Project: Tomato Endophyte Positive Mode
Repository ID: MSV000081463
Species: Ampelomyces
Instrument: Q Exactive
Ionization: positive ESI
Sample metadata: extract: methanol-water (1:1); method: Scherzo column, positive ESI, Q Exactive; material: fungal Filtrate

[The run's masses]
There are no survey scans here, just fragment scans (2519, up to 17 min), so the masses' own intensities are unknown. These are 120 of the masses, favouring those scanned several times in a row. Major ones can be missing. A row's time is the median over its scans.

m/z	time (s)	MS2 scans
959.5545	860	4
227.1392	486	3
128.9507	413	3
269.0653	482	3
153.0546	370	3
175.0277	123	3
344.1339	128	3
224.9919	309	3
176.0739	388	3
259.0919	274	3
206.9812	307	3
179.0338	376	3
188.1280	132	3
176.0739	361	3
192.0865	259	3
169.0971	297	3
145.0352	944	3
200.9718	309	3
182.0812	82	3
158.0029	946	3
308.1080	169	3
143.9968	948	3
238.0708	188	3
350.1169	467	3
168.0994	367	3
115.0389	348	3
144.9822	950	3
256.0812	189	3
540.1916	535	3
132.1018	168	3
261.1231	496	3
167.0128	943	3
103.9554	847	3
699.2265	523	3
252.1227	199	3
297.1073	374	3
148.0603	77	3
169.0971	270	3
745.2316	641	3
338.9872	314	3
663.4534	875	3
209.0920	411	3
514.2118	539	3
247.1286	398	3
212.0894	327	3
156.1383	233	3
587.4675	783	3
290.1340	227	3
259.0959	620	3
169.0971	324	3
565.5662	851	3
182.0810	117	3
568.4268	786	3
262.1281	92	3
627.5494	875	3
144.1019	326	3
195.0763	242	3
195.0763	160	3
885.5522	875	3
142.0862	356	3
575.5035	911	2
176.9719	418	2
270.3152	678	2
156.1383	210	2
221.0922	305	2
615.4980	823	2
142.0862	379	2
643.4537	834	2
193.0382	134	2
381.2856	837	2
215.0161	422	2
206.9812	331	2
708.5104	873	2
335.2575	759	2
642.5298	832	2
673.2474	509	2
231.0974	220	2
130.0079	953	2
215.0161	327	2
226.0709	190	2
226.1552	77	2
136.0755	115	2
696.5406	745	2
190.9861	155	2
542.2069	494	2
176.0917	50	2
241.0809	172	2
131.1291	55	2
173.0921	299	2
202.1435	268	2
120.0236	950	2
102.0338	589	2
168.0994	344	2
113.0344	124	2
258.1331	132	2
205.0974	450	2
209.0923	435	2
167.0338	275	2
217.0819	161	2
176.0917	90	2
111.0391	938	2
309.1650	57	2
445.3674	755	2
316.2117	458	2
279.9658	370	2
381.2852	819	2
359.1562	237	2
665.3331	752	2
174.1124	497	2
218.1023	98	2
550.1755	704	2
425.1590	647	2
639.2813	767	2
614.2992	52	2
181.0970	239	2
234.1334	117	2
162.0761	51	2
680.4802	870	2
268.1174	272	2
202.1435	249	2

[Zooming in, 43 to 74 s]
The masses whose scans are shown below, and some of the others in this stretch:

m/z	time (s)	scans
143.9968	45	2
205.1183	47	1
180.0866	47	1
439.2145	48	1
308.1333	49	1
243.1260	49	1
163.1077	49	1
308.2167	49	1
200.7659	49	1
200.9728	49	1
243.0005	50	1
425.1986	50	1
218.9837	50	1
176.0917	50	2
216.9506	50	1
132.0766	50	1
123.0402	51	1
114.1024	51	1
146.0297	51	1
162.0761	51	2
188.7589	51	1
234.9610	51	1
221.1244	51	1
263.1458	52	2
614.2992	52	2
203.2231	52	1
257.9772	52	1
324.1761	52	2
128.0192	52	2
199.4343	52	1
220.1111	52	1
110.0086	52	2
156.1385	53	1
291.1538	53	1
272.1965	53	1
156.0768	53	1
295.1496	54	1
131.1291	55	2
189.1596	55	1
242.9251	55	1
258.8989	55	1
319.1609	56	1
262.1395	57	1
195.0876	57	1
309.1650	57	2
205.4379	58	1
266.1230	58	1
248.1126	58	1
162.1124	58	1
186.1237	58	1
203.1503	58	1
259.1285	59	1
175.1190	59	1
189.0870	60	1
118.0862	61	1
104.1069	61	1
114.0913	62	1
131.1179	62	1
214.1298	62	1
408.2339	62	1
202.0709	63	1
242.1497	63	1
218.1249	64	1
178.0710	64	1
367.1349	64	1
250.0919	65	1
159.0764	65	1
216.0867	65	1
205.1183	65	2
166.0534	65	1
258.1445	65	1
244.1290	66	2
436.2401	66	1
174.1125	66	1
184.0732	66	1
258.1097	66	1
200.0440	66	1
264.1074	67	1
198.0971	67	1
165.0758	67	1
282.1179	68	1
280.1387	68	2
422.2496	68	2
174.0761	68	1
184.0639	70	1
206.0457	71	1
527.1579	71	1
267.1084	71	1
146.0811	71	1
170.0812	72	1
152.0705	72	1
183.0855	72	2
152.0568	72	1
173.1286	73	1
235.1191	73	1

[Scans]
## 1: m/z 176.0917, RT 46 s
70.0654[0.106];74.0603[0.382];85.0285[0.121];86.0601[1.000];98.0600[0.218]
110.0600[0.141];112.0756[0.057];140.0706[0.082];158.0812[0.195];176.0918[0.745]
The ion is C7H14NO4+. May be an in-source fragment. (p = 1.00).
Peak formulas, by exact mass: 70.0654 = C4H8N+; 74.0603 = C3H8NO+; 85.0285 = C4H5O2+ (loss of C3H9NO2); 86.0601 = C4H8NO+ (loss of C3H6O3); 98.0600 = C5H8NO+ (loss of C2H6O3); 110.0600 = C6H8NO+; 112.0756 = C6H10NO+ (loss of CH2O2 + H2O); 140.0706 = C7H10NO2+ (loss of 2 H2O); 158.0812 = C7H12NO3+ (loss of H2O); 176.0918 = C7H14NO4+ (precursor)

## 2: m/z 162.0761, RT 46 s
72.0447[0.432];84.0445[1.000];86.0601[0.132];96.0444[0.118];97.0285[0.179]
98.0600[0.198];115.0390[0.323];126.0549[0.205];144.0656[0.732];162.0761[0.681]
The ion is C6H12NO4+. (p = 1.00).
Peak formulas, by exact mass: 72.0447 = C3H6NO+ (loss of C3H6O3); 84.0445 = C4H6NO+ (loss of C2H6O3); 86.0601 = C4H8NO+ (loss of C2H4O3); 96.0444 = C5H6NO+; 97.0285 = C5H5O2+; 98.0600 = C5H8NO+ (loss of CH2O2 + H2O); 115.0390 = C5H7O3+ (loss of CH5NO); 126.0549 = C6H8NO2+ (loss of 2 H2O); 144.0656 = C6H10NO3+ (loss of H2O); 162.0761 = C6H12NO4+ (precursor)

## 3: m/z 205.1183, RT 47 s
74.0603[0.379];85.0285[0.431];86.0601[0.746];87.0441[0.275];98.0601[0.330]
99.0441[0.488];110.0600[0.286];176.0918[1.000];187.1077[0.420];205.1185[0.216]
The ion is C8H17N2O4+. (p = 0.96).
Peak formulas, by exact mass: 74.0603 = C3H8NO+; 85.0285 = C4H5O2+; 86.0601 = C4H8NO+; 87.0441 = C4H7O2+; 98.0601 = C5H8NO+; 99.0441 = C5H7O2+; 110.0600 = C6H8NO+; 176.0918 = C7H14NO4+ (loss of CH3N); 187.1077 = C8H15N2O3+ (loss of H2O)

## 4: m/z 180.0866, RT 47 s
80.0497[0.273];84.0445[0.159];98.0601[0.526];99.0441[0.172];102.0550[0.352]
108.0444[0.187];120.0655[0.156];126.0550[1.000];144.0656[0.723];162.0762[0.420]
Likely formula C6H13NO5 ([M+H]+, ion C6H14NO5+). (p = 0.95).
Ranked candidates for C6H13NO5 [M+H]+: azepane-2,3,4,5,6-pentol, OC1CNC(O)C(O)C(O)C1O, p=0.06; Nojirimycin, OCC1NC(O)C(O)C(O)C1O, p=0.04; 5-[(1S)-1,2-dihydroxyethyl]pyrrolidine-2,3,4-triol, OCC(O)C1NC(O)C(O)C1O, p=0.04; other, p=0.86
Peak formulas, by exact mass: 80.0497 = C5H6N+; 84.0445 = C4H6NO+; 98.0601 = C5H8NO+; 99.0441 = C5H7O2+; 102.0550 = C4H8NO2+ (loss of C2H6O3); 108.0444 = C6H6NO+; 120.0655 = C4H10NO3+ (loss of C2H4O2); 126.0550 = C6H8NO2+ (loss of 3 H2O); 144.0656 = C6H10NO3+ (loss of 2 H2O); 162.0762 = C6H12NO4+ (loss of H2O)

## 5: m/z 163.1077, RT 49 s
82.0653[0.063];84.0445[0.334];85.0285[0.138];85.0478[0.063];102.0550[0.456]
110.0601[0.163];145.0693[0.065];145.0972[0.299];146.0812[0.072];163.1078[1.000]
The ion is C6H15N2O3+. (p = 1.00).
Peak formulas, by exact mass: 82.0653 = C5H8N+; 84.0445 = C4H6NO+; 85.0285 = C4H5O2+; 102.0550 = C4H8NO2+ (loss of C2H7NO); 110.0601 = C6H8NO+ (loss of 2 H2O + NH3); 145.0972 = C6H13N2O2+ (loss of H2O); 146.0812 = C6H12NO3+ (loss of NH3); 163.1078 = C6H15N2O3+ (precursor)

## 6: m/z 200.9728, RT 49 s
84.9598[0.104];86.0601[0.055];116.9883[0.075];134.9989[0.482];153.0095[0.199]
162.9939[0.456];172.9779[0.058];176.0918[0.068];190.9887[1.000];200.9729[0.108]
Reads as calcium adduct ion (CaC8H3NO3+). (p = 0.88)

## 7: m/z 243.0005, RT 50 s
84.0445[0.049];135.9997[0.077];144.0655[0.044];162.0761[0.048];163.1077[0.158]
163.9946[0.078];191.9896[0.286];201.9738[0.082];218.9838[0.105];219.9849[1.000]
Reads as inorganic or metal-containing ion. (p = 0.80)

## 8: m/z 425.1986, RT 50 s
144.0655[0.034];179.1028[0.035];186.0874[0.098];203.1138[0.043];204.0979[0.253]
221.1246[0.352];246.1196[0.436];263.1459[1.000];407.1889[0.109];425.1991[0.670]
Likely formula C14H28N6O9 ([M+H]+, ion C14H29N6O9+). (p = 0.95). Likely class: Organooxygen compounds.
Peak formulas, by exact mass: 186.0874 = C7H12N3O3+; 203.1138 = C7H15N4O3+; 204.0979 = C7H14N3O4+; 221.1246 = C7H17N4O4+; 246.1196 = C8H16N5O4+; 263.1459 = C8H19N6O4+; 407.1889 = C14H27N6O8+ (loss of H2O); 425.1991 = C14H29N6O9+ (precursor)

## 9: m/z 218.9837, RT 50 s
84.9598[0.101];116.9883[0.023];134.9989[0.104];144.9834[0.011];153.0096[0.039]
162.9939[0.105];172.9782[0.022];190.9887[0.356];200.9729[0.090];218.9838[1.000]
Reads as calcium adduct ion (CaC8H5NO4+). (p = 0.67)

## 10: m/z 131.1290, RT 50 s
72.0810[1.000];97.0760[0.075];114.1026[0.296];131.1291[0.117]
C5H14N4, seen as [M+H]+; assigned to Agmatine, N=C(N)NCCCCN. (p = 0.93). Likely class: Organonitrogen compounds.
Ranked candidates for C5H14N4 [M+H]+: Agmatine, N=C(N)NCCCCN, p=0.93; other, p=0.07
Peak formulas, by exact mass: 72.0810 = C4H10N+ (piece *CCCCN); 114.1026 = C5H12N3+ (loss of NH3); 131.1291 = C5H15N4+ (precursor)

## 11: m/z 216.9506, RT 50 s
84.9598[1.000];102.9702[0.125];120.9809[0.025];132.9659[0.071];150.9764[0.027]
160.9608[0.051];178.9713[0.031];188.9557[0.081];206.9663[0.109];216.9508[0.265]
Reads as inorganic or metal-containing ion. (p = 0.80)

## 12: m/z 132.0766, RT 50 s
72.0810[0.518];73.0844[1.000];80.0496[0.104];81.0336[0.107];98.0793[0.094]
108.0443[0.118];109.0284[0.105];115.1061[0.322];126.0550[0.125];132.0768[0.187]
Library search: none. Formula: undetermined. Small ions: 80.0496 C5H6N+.

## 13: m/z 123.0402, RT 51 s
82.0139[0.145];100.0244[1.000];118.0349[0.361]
Reads as magnesium adduct ion (MgC4H7N2O+). (p = 0.89)

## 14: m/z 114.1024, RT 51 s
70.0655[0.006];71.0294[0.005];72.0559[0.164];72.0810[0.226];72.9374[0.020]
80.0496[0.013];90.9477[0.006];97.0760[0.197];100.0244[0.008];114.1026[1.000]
Comes out with scan 10, and together they fit one molecule, C5H14N4, as [M+H]+ there and [M+H-NH3]+ here. The ion is then C5H12N3+.
Peak formulas, by exact mass: 72.0810 = C4H10N+ (loss of CH2N2); 97.0760 = C5H9N2+ (loss of NH3); 114.1026 = C5H12N3+ (precursor)

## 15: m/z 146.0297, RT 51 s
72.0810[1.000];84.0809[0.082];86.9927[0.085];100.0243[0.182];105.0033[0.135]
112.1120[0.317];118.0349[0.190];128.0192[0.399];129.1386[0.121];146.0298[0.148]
Reads as magnesium adduct ion (MgC3H8NO4+). (p = 0.55)

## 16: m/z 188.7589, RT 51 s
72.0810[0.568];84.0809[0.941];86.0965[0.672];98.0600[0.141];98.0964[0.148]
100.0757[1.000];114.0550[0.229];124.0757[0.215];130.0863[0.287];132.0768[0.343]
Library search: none. Formula: undetermined.

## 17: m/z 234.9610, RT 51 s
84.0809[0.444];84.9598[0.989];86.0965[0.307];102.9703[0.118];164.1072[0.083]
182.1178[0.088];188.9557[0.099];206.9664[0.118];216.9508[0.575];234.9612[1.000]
Reads as inorganic or metal-containing ion. A better scan would help confirm this. (p = 0.78)

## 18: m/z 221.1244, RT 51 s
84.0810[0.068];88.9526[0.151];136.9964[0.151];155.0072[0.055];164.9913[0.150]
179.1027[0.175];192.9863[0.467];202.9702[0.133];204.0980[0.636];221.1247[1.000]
Tentatively 1D-3-amino-1-guanidino-1,3-dideoxy-scyllo-inositol, N=C(N)NC1C(O)C(N)C(O)C(O)C1O or a related isomer (C7H16N4O4, [M+H]+).

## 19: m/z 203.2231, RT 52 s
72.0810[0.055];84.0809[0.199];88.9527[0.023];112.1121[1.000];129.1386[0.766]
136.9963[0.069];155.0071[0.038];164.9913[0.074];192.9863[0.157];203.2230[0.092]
The ion is C10H27N4+. A better scan would help confirm this. Much of the strong signal is not assigned to this ion.

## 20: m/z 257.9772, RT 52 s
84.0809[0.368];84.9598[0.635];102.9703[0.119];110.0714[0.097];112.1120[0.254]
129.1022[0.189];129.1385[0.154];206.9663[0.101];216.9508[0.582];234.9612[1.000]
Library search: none. Formula: undetermined.

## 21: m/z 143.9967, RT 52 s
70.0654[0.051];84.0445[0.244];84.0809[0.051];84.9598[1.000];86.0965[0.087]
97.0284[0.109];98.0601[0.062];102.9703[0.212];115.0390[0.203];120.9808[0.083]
Reads as inorganic or metal-containing ion. A better scan would help confirm this. (p = 0.78)

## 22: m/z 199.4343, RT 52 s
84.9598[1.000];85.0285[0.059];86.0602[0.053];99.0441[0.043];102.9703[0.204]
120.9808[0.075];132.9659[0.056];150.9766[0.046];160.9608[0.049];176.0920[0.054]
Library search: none. Formula: undetermined.

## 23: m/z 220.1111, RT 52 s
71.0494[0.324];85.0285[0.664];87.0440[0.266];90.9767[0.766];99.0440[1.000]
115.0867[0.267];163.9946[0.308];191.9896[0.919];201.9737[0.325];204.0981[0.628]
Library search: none. Formula: undetermined. Small ions: 115.0867 C5H11N2O+, 99.0440 C5H7O2+, 87.0440 C4H7O2+, 85.0285 C4H5O2+, 71.0494 C4H7O+.

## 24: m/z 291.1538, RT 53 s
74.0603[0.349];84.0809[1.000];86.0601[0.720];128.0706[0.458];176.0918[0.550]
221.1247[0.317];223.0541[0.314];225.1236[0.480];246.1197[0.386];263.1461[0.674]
Ion formula probably C12H23N2O6+. This ion alone may not settle the call. (p = 0.78).
Peak formulas, by exact mass: 74.0603 = C3H8NO+; 84.0809 = C5H10N+; 86.0601 = C4H8NO+; 128.0706 = C6H10NO2+; 176.0918 = C7H14NO4+; 225.1236 = C11H17N2O3+

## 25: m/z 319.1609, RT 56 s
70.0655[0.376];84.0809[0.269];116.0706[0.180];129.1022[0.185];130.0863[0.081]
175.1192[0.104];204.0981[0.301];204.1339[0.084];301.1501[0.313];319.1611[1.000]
Likely formula C12H22N4O6 ([M+H]+, ion C12H23N4O6+). (p = 0.97). Likely class: Carboxylic acids and derivatives.
Ranked candidates for C12H22N4O6 [M+H]+: Imidazolone A, NC(CCCN=C1NC(=O)C(CC(O)C(O)CO)N1)C(=O)O, p=0.09; aspartylglycyllysine, NCCCCC(NC(=O)CNC(=O)C(N)CC(=O)O)C(=O)O, p=0.03; NC1=NC(CC(O)C(O)CO)C(=O)N1CCCC(N)C(=O)O, p=0.03; other, p=0.85
Peak formulas, by exact mass: 70.0655 = C4H8N+; 84.0809 = C5H10N+; 116.0706 = C5H10NO2+; 129.1022 = C6H13N2O+; 130.0863 = C6H12NO2+; 175.1192 = C6H15N4O2+; 204.0981 = C7H14N3O4+; 204.1339 = C8H18N3O3+; 301.1501 = C12H21N4O5+ (loss of H2O); 319.1611 = C12H23N4O6+ (precursor)

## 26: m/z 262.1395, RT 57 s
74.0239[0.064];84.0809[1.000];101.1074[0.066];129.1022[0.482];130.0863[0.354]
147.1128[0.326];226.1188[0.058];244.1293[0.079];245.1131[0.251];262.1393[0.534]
Likely formula C10H19N3O5 ([M+H]+, ion C10H20N3O5+). (p = 0.98). Likely class: Carboxylic acids and derivatives.
Ranked candidates for C10H19N3O5 [M+H]+: Aspartylysine, NCCCCC(NC(=O)CC(N)C(=O)O)C(=O)O, p=0.48; Alpha-Aspartyl-lysine, NCCCCC(NC(=O)C(N)CC(=O)O)C(=O)O, p=0.03; other, p=0.49
Peak formulas, by exact mass: 74.0239 = C2H4NO2+; 84.0809 = C5H10N+; 101.1074 = C5H13N2+; 129.1022 = C6H13N2O+; 130.0863 = C6H12NO2+; 147.1128 = C6H15N2O2+; 226.1188 = C10H16N3O3+ (loss of 2 H2O); 244.1293 = C10H18N3O4+ (loss of H2O); 245.1131 = C10H17N2O5+ (loss of NH3); 262.1393 = C10H20N3O5+ (precursor)

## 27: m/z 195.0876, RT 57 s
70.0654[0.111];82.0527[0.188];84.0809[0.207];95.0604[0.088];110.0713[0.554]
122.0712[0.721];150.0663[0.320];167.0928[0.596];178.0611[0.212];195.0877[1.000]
The ion is C8H11N4O2+. (p = 1.00). Likely class: Carboxylic acids and derivatives.
Peak formulas, by exact mass: 70.0654 = C4H8N+; 84.0809 = C5H10N+; 95.0604 = C5H7N2+; 110.0713 = C5H8N3+ (loss of C3H3NO2); 122.0712 = C6H8N3+ (loss of C2H3NO2); 150.0663 = C7H8N3O+ (loss of CH3NO); 167.0928 = C7H11N4O+ (loss of CO); 178.0611 = C8H8N3O2+ (loss of NH3); 195.0877 = C8H11N4O2+ (precursor)

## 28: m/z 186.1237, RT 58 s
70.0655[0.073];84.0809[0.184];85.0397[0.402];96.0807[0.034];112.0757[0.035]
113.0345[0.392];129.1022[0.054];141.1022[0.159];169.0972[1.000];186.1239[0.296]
The ion is C8H16N3O2+. (p = 0.99). Likely class: Carboxylic acids and derivatives.
Ranked candidates for C8H15N3O2 [M+H]+: NCCCCC1NC(=O)CNC1=O, p=0.34; other, p=0.66
Peak formulas, by exact mass: 70.0655 = C4H8N+; 84.0809 = C5H10N+; 85.0397 = C3H5N2O+; 113.0345 = C4H5N2O2+ (loss of C4H11N); 129.1022 = C6H13N2O+ (loss of C2H3NO); 141.1022 = C7H13N2O+ (loss of CH3NO); 169.0972 = C8H13N2O2+ (loss of NH3); 186.1239 = C8H16N3O2+ (precursor)

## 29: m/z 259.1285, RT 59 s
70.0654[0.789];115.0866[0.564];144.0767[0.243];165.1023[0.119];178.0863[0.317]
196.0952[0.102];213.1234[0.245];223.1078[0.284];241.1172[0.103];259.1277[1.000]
The ion is C11H19N2O5+. (p = 0.99).
Peak formulas, by exact mass: 70.0654 = C4H8N+; 115.0866 = C5H11N2O+; 165.1023 = C9H13N2O+ (loss of C2H6O4); 178.0863 = C10H12NO2+; 213.1234 = C10H17N2O3+ (loss of CH2O2); 223.1078 = C11H15N2O3+ (loss of 2 H2O); 259.1277 = C11H19N2O5+ (precursor)

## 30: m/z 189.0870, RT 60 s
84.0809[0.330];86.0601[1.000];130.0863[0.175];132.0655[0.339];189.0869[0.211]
Likely formula C7H12N2O4 ([M+H]+, ion C7H13N2O4+). (p = 0.96). Likely class: Carboxylic acids and derivatives.
Ranked candidates for C7H12N2O4 [M+H]+: glycyl-hydroxyproline, NCC(=O)N1CC(O)CC1C(=O)O, p=0.25; O=C(O)CNC(=O)C1CC(O)CN1, p=0.05; other, p=0.70
Peak formulas, by exact mass: 84.0809 = C5H10N+; 86.0601 = C4H8NO+; 130.0863 = C6H12NO2+ (loss of CHNO2); 132.0655 = C5H10NO3+ (loss of C2H3NO); 189.0869 = C7H13N2O4+ (precursor)

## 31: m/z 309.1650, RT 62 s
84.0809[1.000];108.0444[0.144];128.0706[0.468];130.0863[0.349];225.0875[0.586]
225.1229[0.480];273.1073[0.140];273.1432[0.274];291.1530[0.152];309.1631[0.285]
Likely fructosyl-lysine, NC(CCCCNCC(=O)C(O)C(O)C(O)CO)C(=O)O (C12H24N2O7, [M+H]+). (p = 0.78). Likely class: Carboxylic acids and derivatives.
Ranked candidates for C12H24N2O7 [M+H]+: fructosyl-lysine, NC(CCCCNCC(=O)C(O)C(O)C(O)CO)C(=O)O, p=0.78; other, p=0.22
Peak formulas, by exact mass: 84.0809 = C5H10N+; 108.0444 = C6H6NO+; 128.0706 = C6H10NO2+; 130.0863 = C6H12NO2+ (piece *CCCCC(N)C(=O)O); 225.0875 = C10H13N2O4+; 225.1229 = C11H17N2O3+; 309.1631 = C12H25N2O7+ (precursor)

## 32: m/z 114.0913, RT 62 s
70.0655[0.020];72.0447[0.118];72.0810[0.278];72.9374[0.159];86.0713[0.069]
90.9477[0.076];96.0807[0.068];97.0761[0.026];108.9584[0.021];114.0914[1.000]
Likely formula C6H11NO ([M+H]+, ion C6H12NO+). (p = 0.95).
Peak formulas, by exact mass: 70.0655 = C4H8N+ (loss of C2H4O); 72.0447 = C3H6NO+ (loss of C3H6); 72.0810 = C4H10N+ (loss of C2H2O); 96.0807 = C6H10N+ (loss of H2O); 114.0914 = C6H12NO+ (precursor)

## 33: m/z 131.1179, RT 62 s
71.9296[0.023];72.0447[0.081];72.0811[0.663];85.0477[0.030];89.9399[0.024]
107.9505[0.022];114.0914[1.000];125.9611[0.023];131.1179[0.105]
[M+H]+ of C6H14N2O; best candidate, uncertain: N-acetylputrescine, CC(=O)NCCCCN. (p = 0.58). Likely class: Carboximidic acids and derivatives.
Ranked candidates for C6H14N2O [M+H]+: N-acetylputrescine, CC(=O)NCCCCN, p=0.58; other, p=0.42
Peak formulas, by exact mass: 72.0447 = C3H6NO+ (loss of C3H9N); 72.0811 = C4H10N+ (loss of C2H5NO); 114.0914 = C6H12NO+ (loss of NH3); 131.1179 = C6H15N2O+ (precursor)

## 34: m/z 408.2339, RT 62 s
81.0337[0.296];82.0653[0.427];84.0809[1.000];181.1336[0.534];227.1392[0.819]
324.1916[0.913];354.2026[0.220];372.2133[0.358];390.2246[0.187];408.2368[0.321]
Likely formula C17H33N3O8 ([M+H]+, ion C17H34N3O8+). (p = 0.97).
Ranked candidates for C17H33N3O8 [M+H]+: CC(C)C(NC(=O)C(N)CCCCNCC(=O)C(O)C(O)C(O)CO)C(=O)O (in silico), p=0.13; other, p=0.87
Peak formulas, by exact mass: 81.0337 = C5H5O+; 82.0653 = C5H8N+; 84.0809 = C5H10N+; 181.1336 = C10H17N2O+; 227.1392 = C11H19N2O3+; 324.1916 = C16H26N3O4+; 354.2026 = C17H28N3O5+ (loss of 3 H2O); 372.2133 = C17H30N3O6+ (loss of 2 H2O); 390.2246 = C17H32N3O7+ (loss of H2O); 408.2368 = C17H34N3O8+ (precursor)

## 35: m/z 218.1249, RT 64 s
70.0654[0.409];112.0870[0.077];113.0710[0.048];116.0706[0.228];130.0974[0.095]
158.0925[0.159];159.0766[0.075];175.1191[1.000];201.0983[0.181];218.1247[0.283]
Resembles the [M+H]+ spectrum of Valylarginine (CC(C)C(N)C(=O)NC(CCCN=C(N)N)C(=O)O, m/z 274.1874); the precursor differs by -C4H8. So [M+H]+ of C7H15N5O3. The formula is firmer than the structure.
Peak formulas, by exact mass: 70.0654 = C4H8N+; 112.0870 = C5H10N3+; 113.0710 = C5H9N2O+; 116.0706 = C5H10NO2+; 130.0974 = C5H12N3O+ (loss of C2H4N2O2); 158.0925 = C6H12N3O2+ (loss of CH4N2O); 159.0766 = C6H11N2O3+ (loss of CH5N3); 175.1191 = C6H15N4O2+ (loss of HNCO); 201.0983 = C7H13N4O3+ (loss of NH3); 218.1247 = C7H16N5O3+ (precursor)

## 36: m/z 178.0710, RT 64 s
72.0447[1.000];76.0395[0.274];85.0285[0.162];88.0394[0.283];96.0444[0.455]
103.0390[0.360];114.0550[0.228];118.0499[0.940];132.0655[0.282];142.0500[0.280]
The ion is C6H12NO5+. (p = 1.00). Likely class: Carboxylic acids and derivatives.
Peak formulas, by exact mass: 72.0447 = C3H6NO+; 76.0395 = C2H6NO2+; 85.0285 = C4H5O2+ (loss of C2H7NO3); 88.0394 = C3H6NO2+ (loss of C3H6O3); 96.0444 = C5H6NO+; 103.0390 = C4H7O3+ (loss of C2H5NO2); 114.0550 = C5H8NO2+ (loss of CH2O2 + H2O); 118.0499 = C4H8NO3+ (loss of C2H4O2); 132.0655 = C5H10NO3+ (loss of CH2O2); 142.0500 = C6H8NO3+ (loss of 2 H2O)

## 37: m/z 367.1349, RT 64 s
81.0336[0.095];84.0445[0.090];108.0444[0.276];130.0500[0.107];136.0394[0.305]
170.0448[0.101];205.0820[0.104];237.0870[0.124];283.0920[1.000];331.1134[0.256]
Likely formula C13H22N2O10 ([M+H]+, ion C13H23N2O10+). (p = 0.96).
Peak formulas, by exact mass: 81.0336 = C5H5O+; 84.0445 = C4H6NO+; 108.0444 = C6H6NO+; 130.0500 = C5H8NO3+; 136.0394 = C7H6NO2+; 170.0448 = C7H8NO4+; 205.0820 = C7H13N2O5+; 237.0870 = C11H13N2O4+; 283.0920 = C12H15N2O6+; 331.1134 = C13H19N2O8+ (loss of 2 H2O)

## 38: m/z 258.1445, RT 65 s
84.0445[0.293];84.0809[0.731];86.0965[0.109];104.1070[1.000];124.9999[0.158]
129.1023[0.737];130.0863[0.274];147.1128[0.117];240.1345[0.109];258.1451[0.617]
The ion is C11H20N3O4+. (p = 1.00). Likely class: Carboxylic acids and derivatives.
Peak formulas, by exact mass: 84.0445 = C4H6NO+; 84.0809 = C5H10N+; 86.0965 = C5H12N+; 104.1070 = C5H14NO+; 129.1023 = C6H13N2O+; 130.0863 = C6H12NO2+; 147.1128 = C6H15N2O2+; 240.1345 = C11H18N3O3+ (loss of H2O); 258.1451 = C11H20N3O4+ (precursor)

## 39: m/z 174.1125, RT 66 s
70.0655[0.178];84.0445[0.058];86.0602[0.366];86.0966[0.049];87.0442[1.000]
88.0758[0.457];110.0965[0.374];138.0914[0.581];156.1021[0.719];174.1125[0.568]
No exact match. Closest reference: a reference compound, CC(CO)NCCCC(=O)O ([M+H]+ 162.1125), shifted by +12.0000 (+C). That gives C8H15NO3 ([M+H]+). Treat the relationship as a lead only.
Peak formulas, by exact mass: 70.0655 = C4H8N+; 86.0602 = C4H8NO+ (loss of C4H8O2); 87.0442 = C4H7O2+ (loss of C4H9NO); 88.0758 = C4H10NO+ (loss of C4H6O2); 110.0965 = C7H12N+ (loss of CH2O2 + H2O); 138.0914 = C8H12NO+ (loss of 2 H2O); 156.1021 = C8H14NO2+ (loss of H2O); 174.1125 = C8H16NO3+ (precursor)

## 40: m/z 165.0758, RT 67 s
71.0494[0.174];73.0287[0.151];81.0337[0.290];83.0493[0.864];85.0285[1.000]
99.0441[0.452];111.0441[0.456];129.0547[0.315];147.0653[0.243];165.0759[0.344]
The ion is C6H13O5+. (p = 1.00).
Peak formulas, by exact mass: 71.0494 = C4H7O+ (loss of C2H6O4); 73.0287 = C3H5O2+ (loss of C3H8O3); 81.0337 = C5H5O+; 83.0493 = C5H7O+; 85.0285 = C4H5O2+; 99.0441 = C5H7O2+; 111.0441 = C6H7O2+ (loss of 3 H2O); 129.0547 = C6H9O3+ (loss of 2 H2O); 147.0653 = C6H11O4+ (loss of H2O); 165.0759 = C6H13O5+ (precursor)

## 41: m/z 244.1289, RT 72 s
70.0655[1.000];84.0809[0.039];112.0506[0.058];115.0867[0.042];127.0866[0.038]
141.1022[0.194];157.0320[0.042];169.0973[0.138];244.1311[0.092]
Likely formula C10H17N3O4 ([M+H]+, ion C10H18N3O4+). (p = 0.98).
Ranked candidates for C10H17N3O4 [M+H]+: Gly-Pro-Ala, CC(NC(=O)C1CCCN1C(=O)CN)C(=O)O, p=0.21; Pro-Ala-Gly, CC(NC(=O)C1CCCN1)C(=O)NCC(=O)O, p=0.05; other, p=0.74
Peak formulas, by exact mass: 70.0655 = C4H8N+; 112.0506 = C4H6N3O+; 115.0867 = C5H11N2O+; 141.1022 = C7H13N2O+; 169.0973 = C8H13N2O2+ (loss of C2H5NO2); 244.1311 = C10H18N3O4+ (precursor)

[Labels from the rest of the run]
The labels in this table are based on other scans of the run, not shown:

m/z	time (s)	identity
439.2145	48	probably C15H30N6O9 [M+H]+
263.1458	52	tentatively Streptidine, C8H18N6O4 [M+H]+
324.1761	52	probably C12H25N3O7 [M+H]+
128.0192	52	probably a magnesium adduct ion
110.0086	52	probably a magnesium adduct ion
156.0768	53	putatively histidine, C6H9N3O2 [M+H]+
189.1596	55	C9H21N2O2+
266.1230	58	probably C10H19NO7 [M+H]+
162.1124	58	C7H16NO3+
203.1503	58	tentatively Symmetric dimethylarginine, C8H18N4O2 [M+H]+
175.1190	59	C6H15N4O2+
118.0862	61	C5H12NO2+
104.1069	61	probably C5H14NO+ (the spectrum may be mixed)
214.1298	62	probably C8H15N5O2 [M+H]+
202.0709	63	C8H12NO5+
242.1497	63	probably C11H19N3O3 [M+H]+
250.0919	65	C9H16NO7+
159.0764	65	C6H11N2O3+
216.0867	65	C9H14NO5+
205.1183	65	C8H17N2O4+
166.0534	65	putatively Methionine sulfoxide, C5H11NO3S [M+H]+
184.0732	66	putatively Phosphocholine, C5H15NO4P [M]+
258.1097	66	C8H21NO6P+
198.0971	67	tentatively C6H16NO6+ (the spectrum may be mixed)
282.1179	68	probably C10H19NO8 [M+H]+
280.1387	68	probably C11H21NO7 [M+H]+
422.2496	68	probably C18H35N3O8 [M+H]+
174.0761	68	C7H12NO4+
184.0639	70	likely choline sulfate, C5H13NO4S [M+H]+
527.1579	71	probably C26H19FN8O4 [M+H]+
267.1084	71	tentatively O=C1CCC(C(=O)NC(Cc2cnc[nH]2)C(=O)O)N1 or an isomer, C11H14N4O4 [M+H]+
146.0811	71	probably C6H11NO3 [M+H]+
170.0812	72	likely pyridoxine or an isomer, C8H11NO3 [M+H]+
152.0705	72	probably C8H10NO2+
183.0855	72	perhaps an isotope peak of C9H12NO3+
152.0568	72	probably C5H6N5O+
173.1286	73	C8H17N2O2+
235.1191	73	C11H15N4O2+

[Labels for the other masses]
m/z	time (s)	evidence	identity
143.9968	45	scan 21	probably an inorganic or metal-containing ion
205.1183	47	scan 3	C8H17N2O4+
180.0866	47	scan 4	probably C6H13NO5 [M+H]+
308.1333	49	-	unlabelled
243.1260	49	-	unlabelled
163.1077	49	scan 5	C6H15N2O3+
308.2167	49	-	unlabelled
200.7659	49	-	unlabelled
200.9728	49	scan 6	probably a calcium adduct ion
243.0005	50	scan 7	probably an inorganic or metal-containing ion
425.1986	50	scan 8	probably C14H28N6O9 [M+H]+
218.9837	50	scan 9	probably a calcium adduct ion
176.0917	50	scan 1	C7H14NO4+
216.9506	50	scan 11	probably an inorganic or metal-containing ion
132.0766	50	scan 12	unlabelled
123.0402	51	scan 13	probably a magnesium adduct ion
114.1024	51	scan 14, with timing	probably [M+H-NH3]+ of the molecule that gives 131.1291 (Agmatine)
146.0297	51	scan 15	probably a magnesium adduct ion
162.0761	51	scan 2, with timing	probably [M+H-H2O]+ of the molecule that gives 180.0866 (C6H13NO5)
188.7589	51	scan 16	unlabelled
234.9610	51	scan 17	probably an inorganic or metal-containing ion
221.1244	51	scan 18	tentatively 1D-3-amino-1-guanidino-1,3-dideoxy-scyllo-inositol or an isomer, C7H16N4O4 [M+H]+
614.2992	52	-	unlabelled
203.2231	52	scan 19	probably C10H27N4+ (the spectrum may be mixed)
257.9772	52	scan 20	unlabelled
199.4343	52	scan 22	unlabelled
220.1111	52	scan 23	unlabelled
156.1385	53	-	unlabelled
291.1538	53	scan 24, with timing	probably [M+H-H2O]+ of the molecule that gives 309.1650 (likely fructosyl-lysine)
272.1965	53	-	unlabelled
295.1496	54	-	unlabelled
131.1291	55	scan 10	Agmatine, C5H14N4 [M+H]+
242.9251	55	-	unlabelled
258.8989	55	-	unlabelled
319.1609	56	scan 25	probably C12H22N4O6 [M+H]+
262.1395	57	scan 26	probably C10H19N3O5 [M+H]+
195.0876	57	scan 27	C8H11N4O2+
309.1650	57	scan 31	likely fructosyl-lysine, C12H24N2O7 [M+H]+
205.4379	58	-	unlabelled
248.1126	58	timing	probably [M+H-H2O]+ of the molecule that gives 266.1230 (C10H19NO7)
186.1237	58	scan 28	C8H16N3O2+
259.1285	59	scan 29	C11H19N2O5+
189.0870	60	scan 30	probably C7H12N2O4 [M+H]+
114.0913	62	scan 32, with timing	probably [M+H-NH3]+ of the molecule that gives 131.1179 (tentatively N-acetylputrescine)
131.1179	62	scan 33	tentatively N-acetylputrescine, C6H14N2O [M+H]+
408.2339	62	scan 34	probably C17H33N3O8 [M+H]+
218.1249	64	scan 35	probably C7H15N5O3 [M+H]+
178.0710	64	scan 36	C6H12NO5+
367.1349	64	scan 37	probably C13H22N2O10 [M+H]+
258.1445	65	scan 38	C11H20N3O4+
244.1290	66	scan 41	probably C10H17N3O4 [M+H]+
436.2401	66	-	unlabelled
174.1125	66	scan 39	probably C8H15NO3 [M+H]+
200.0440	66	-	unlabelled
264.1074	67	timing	probably [M+H-H2O]+ of the molecule that gives 282.1179 (C10H19NO8)
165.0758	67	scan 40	C6H13O5+
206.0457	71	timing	probably [M+Na]+ of the molecule that gives 184.0639 (likely choline sulfate)

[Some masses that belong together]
- At 47 s, 2 masses probably come from one molecule, C6H13NO5: 180.0866 [M+H]+ and 162.0761 [M+H-H2O]+.
- At 55 s, 2 masses probably come from one molecule, Agmatine (C5H14N4): 131.1291 [M+H]+ and 114.1024 [M+H-NH3]+.
- At 57 s, 2 masses probably come from one molecule, likely fructosyl-lysine (C12H24N2O7): 309.1650 [M+H]+ and 291.1538 [M+H-H2O]+.
- At 58 s, 2 masses probably come from one molecule, C10H19NO7: 266.1230 [M+H]+ and 248.1126 [M+H-H2O]+.
- At 62 s, 2 masses probably come from one molecule, tentatively N-acetylputrescine (C6H14N2O): 131.1179 [M+H]+ and 114.0913 [M+H-NH3]+.
- At 68 s, 2 masses probably come from one molecule, C10H19NO8: 282.1179 [M+H]+ and 264.1074 [M+H-H2O]+.
- At 70 s, 2 masses probably come from one molecule, likely choline sulfate (C5H13NO4S): 184.0639 [M+H]+ and 206.0457 [M+Na]+.